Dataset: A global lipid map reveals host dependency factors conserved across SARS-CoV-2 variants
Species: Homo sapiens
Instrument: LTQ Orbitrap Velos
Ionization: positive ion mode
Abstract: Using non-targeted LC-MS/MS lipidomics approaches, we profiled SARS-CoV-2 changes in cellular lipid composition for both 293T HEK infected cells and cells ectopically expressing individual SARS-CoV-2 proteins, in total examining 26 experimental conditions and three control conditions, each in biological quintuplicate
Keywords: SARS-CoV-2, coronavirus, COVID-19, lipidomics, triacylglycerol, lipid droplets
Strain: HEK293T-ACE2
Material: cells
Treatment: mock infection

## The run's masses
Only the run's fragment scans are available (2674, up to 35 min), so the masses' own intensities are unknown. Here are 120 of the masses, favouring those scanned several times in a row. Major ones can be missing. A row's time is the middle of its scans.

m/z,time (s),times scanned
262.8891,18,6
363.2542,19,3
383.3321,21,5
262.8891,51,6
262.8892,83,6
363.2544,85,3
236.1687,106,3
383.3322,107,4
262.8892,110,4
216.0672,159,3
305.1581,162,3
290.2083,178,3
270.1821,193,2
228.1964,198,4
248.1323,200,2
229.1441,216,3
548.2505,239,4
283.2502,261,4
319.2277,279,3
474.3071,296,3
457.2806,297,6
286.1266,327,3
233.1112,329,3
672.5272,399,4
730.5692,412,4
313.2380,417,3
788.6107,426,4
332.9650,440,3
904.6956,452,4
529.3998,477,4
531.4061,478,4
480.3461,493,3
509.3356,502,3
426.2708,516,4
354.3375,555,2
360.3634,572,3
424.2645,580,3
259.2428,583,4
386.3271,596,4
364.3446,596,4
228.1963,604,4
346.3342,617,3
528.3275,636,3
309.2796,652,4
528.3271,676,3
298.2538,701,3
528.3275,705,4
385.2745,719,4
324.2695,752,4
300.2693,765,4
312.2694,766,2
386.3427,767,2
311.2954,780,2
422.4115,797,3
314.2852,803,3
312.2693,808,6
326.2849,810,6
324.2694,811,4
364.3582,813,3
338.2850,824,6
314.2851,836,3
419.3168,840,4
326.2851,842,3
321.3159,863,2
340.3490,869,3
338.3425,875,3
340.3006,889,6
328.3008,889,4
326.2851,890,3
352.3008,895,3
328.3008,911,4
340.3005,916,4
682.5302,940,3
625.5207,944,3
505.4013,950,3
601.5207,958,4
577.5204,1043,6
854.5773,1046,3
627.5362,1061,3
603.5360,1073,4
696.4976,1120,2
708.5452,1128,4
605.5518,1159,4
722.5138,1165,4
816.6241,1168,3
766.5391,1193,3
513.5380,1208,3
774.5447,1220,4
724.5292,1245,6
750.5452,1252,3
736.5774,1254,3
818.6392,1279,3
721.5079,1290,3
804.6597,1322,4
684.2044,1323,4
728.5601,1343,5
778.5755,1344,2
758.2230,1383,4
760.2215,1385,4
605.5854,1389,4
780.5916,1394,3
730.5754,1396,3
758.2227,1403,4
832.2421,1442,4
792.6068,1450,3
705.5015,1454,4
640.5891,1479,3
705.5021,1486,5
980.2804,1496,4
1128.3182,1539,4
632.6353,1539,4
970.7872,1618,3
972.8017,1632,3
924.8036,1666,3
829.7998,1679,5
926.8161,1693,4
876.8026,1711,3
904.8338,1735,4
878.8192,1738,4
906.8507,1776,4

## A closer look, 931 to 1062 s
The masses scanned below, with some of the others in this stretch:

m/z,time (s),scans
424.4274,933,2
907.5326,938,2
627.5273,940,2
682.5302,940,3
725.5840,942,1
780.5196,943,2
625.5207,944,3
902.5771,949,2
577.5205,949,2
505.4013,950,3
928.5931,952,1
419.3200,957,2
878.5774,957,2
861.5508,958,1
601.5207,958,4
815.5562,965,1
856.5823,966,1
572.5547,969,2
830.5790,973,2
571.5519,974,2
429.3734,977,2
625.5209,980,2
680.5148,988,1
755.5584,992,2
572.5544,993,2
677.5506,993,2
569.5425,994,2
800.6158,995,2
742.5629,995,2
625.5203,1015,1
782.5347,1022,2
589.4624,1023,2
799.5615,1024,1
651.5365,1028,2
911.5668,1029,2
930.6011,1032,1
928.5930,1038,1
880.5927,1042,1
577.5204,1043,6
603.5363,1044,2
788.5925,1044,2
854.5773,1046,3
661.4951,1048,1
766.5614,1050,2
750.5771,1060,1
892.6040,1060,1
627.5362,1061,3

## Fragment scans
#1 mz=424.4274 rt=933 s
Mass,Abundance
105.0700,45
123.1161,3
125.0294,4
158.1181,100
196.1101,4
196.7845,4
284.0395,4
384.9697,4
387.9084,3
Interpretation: Small ions: 158.1181 C8H16NO2+, 105.0700 C8H9+.

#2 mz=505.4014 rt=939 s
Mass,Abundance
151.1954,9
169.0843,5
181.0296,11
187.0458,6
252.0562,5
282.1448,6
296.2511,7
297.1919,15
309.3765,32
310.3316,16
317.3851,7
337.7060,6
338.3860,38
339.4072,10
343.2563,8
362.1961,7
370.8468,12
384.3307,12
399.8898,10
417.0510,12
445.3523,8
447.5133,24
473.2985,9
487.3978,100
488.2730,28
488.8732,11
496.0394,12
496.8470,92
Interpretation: Best ion formula, uncertain: C30H53N2O4+. This scan alone may not settle the call. Much of the strong signal is not assigned to this ion.

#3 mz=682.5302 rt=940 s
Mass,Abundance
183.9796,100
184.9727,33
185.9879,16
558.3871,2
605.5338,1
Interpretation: Reads as inorganic or metal-containing ion.

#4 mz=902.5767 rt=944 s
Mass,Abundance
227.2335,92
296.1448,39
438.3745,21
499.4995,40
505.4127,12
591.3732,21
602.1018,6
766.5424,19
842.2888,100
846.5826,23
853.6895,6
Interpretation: Best ion formula, uncertain: C47H85NO13P+. This scan alone may not settle the call.

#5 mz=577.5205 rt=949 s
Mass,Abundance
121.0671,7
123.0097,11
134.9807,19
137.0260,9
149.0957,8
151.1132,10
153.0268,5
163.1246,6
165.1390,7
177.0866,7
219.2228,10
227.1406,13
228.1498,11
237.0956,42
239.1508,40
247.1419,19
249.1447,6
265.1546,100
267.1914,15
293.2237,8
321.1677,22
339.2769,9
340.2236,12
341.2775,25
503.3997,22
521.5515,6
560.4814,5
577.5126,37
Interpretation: Composition C37H69O4+; not identified further. This scan alone may not settle the call. Much of the strong signal is not assigned to this ion.

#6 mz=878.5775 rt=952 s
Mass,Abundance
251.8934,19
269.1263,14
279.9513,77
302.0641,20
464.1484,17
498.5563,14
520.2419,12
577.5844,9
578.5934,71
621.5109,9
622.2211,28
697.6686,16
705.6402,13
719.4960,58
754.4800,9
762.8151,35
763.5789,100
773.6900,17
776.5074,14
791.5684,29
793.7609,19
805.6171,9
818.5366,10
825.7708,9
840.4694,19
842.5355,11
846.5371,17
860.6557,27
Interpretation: Best ion formula, uncertain: C45H85NO13P+.

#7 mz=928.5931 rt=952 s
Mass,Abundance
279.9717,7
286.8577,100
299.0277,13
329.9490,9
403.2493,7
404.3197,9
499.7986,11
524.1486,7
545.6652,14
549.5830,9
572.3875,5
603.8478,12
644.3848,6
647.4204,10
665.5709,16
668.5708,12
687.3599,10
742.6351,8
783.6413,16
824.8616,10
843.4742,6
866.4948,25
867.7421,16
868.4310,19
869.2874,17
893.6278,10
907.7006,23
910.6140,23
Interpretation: Best ion formula, uncertain: C49H87NO13P+. Much of the strong signal is not assigned to this ion.

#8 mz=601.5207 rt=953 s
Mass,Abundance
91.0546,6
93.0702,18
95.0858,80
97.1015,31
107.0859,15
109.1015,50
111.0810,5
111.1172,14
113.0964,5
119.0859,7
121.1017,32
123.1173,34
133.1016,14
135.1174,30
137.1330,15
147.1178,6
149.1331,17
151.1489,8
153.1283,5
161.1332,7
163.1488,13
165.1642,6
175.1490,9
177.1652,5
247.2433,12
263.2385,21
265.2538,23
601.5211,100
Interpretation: C39H69O4+; most likely C39H70O5 as [M+H-H2O]+. No structure assigned.
Peak formulas, by exact mass: 91.0546 C7H7+ | 93.0702 C7H9+ | 95.0858 C7H11+ | 97.1015 C7H13+ | 107.0859 C8H11+ | 109.1015 C8H13+ | 111.0810 C7H11O+ | 111.1172 C8H15+ | 113.0964 C7H13O+ | 119.0859 C9H11+ | 121.1017 C9H13+ | 123.1173 C9H15+ | 133.1016 C10H13+ | 135.1174 C10H15+ | 137.1330 C10H17+ | 147.1178 C11H15+ | 149.1331 C11H17+ | 151.1489 C11H19+ | 153.1283 C10H17O+ | 161.1332 C12H17+ | 163.1488 C12H19+ | 165.1642 C12H21+ | 175.1490 C13H19+ | 177.1652 C13H21+ | 247.2433 C18H31+ | 263.2385 C18H31O+ | 265.2538 C18H33O+ | 601.5211 C39H69O4+ precursor

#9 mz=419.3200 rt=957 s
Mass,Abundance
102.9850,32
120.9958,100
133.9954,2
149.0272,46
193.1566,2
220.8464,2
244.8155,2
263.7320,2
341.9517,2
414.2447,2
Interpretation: Formula candidates: C23H47O4S+ 0.40.

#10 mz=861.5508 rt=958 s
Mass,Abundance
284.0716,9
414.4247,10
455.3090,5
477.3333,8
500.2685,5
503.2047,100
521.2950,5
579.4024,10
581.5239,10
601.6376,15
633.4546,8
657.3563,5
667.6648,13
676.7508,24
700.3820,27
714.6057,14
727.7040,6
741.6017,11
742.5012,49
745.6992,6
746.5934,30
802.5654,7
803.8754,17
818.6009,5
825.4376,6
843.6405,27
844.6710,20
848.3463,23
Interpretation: Best ion formula, uncertain: C45H82O13P+. Another ion of the same compound would help confirm this.

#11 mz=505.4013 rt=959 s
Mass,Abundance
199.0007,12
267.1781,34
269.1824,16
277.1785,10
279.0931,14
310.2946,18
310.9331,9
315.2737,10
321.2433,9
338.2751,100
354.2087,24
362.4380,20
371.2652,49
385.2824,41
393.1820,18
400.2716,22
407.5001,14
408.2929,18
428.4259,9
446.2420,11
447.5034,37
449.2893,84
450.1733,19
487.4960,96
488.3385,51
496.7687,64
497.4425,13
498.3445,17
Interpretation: Best ion formula, uncertain: C30H53N2O4+. This scan alone may not settle the call. Much of the strong signal is not assigned to this ion.

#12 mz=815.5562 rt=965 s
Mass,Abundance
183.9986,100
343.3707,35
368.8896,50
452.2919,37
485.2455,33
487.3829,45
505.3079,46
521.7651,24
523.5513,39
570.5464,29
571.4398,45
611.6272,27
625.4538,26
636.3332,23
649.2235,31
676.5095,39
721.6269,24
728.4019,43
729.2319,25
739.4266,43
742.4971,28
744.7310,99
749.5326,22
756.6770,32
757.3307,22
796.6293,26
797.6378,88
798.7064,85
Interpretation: Best ion formula, uncertain: C43H80N2O10P+.

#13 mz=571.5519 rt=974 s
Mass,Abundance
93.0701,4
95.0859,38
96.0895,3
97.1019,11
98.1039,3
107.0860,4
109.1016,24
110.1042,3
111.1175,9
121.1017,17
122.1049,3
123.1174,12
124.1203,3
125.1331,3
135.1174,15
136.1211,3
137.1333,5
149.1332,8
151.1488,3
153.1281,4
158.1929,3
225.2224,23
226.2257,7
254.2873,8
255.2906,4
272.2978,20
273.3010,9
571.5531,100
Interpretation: Small ions: 153.1281 C10H17O+, 151.1488 C11H19+, 149.1332 C11H17+, 137.1333 C10H17+, 135.1174 C10H15+, 125.1331 C9H17+, 123.1174 C9H15+, 121.1017 C9H13+, 111.1175 C8H15+, 109.1016 C8H13+, 107.0860 C8H11+, 97.1019 C7H13+, 95.0859 C7H11+, 93.0701 C7H9+.

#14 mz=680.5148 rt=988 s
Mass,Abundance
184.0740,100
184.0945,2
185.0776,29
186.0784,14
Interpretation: Best ion formula, uncertain: C36H73NO8P+. The selected precursor is its M+2 isotope peak.

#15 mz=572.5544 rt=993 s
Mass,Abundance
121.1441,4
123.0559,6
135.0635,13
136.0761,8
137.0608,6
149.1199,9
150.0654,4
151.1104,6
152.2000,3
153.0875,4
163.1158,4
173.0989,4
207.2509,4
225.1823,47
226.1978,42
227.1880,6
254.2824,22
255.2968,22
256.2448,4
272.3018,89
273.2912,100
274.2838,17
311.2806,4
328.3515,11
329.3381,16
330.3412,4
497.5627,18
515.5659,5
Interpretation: Small ions: 136.0761 C8H10NO+, 123.0559 C6H7N2O+.

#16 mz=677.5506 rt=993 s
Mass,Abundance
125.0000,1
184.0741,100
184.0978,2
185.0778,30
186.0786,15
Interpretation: Reads as inorganic or metal-containing ion. This scan alone may not settle the call.

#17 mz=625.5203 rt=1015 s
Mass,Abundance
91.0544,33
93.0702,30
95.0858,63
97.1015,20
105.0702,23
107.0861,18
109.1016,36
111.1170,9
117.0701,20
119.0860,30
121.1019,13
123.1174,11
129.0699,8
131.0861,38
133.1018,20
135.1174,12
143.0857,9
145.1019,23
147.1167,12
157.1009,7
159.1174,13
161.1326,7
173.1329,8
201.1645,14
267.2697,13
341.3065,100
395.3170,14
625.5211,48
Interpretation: Best ion formula, uncertain: C41H69O4+.
Peak formulas, by exact mass: 91.0544 C7H7+ | 93.0702 C7H9+ | 95.0858 C7H11+ | 97.1015 C7H13+ | 105.0702 C8H9+ | 107.0861 C8H11+ | 109.1016 C8H13+ | 111.1170 C8H15+ | 117.0701 C9H9+ | 119.0860 C9H11+ | 121.1019 C9H13+ | 123.1174 C9H15+ | 129.0699 C10H9+ | 131.0861 C10H11+ | 133.1018 C10H13+ | 135.1174 C10H15+ | 143.0857 C11H11+ | 145.1019 C11H13+ | 147.1167 C11H15+ | 157.1009 C12H13+ | 159.1174 C12H15+ | 161.1326 C12H17+ | 173.1329 C13H17+ | 201.1645 C15H21+ | 267.2697 C18H35O+ | 341.3065 C21H41O3+ | 395.3170 C24H43O4+ | 625.5211 C41H69O4+ precursor

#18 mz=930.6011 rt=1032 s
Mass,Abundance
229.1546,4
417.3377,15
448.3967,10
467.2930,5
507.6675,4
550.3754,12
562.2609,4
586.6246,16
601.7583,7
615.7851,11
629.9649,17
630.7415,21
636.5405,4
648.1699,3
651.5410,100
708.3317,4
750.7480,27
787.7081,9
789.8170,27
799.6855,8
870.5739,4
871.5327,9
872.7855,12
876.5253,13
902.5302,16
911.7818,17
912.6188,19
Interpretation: Best ion formula, uncertain: C49H87NO13P+. The selected precursor is its M+2 isotope peak.

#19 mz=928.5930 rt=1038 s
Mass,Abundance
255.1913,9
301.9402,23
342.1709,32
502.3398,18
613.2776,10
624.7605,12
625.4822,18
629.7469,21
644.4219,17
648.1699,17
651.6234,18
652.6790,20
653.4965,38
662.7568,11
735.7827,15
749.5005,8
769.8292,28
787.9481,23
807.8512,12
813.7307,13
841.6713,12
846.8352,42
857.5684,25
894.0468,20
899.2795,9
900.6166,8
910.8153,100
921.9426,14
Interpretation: Best ion formula, uncertain: C49H87NO13P+. Much of the strong signal is not assigned to this ion.

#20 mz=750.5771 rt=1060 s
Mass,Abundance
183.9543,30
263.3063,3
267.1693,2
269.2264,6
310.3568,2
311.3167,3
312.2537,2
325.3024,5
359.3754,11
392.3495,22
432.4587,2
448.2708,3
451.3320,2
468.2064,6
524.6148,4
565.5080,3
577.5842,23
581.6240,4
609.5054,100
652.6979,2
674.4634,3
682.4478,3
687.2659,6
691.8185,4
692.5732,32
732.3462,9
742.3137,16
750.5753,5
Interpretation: Formula candidates: C42H82NNaO6P+ 0.09.

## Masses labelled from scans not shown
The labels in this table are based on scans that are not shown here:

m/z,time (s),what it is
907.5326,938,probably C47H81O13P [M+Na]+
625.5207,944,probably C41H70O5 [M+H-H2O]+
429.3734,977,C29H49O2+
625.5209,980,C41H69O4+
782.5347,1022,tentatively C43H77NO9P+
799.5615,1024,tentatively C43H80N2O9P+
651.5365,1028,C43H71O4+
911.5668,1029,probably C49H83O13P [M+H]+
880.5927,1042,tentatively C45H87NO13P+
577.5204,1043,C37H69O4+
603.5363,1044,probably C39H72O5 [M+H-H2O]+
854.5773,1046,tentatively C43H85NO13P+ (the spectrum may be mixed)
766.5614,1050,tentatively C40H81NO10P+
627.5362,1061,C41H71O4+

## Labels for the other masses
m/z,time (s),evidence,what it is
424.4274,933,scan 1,unknown
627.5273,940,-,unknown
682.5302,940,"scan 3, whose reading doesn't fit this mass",unknown
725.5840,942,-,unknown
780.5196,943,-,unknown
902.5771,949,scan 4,tentatively C47H85NO13P+
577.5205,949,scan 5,probably C37H69O4+ (the spectrum may be mixed)
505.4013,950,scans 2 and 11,tentatively C30H53N2O4+ (the spectrum may be mixed)
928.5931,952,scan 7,tentatively C49H87NO13P+ (the spectrum may be mixed)
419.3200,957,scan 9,unknown
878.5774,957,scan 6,tentatively C45H85NO13P+
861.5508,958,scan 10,tentatively C45H82O13P+
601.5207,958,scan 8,probably C39H70O5 [M+H-H2O]+
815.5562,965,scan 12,tentatively C43H80N2O10P+
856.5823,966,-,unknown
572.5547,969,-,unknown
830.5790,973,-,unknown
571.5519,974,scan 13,unknown
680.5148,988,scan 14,perhaps an isotope peak of C36H73NO8P+
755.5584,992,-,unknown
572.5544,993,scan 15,unknown
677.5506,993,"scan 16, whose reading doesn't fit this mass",unknown
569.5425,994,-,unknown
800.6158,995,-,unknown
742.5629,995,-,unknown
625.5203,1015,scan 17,tentatively C41H69O4+
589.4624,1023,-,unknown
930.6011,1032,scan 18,perhaps an isotope peak of C49H87NO13P+
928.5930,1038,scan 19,tentatively C49H87NO13P+ (the spectrum may be mixed)
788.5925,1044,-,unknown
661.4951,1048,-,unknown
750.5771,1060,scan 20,unknown
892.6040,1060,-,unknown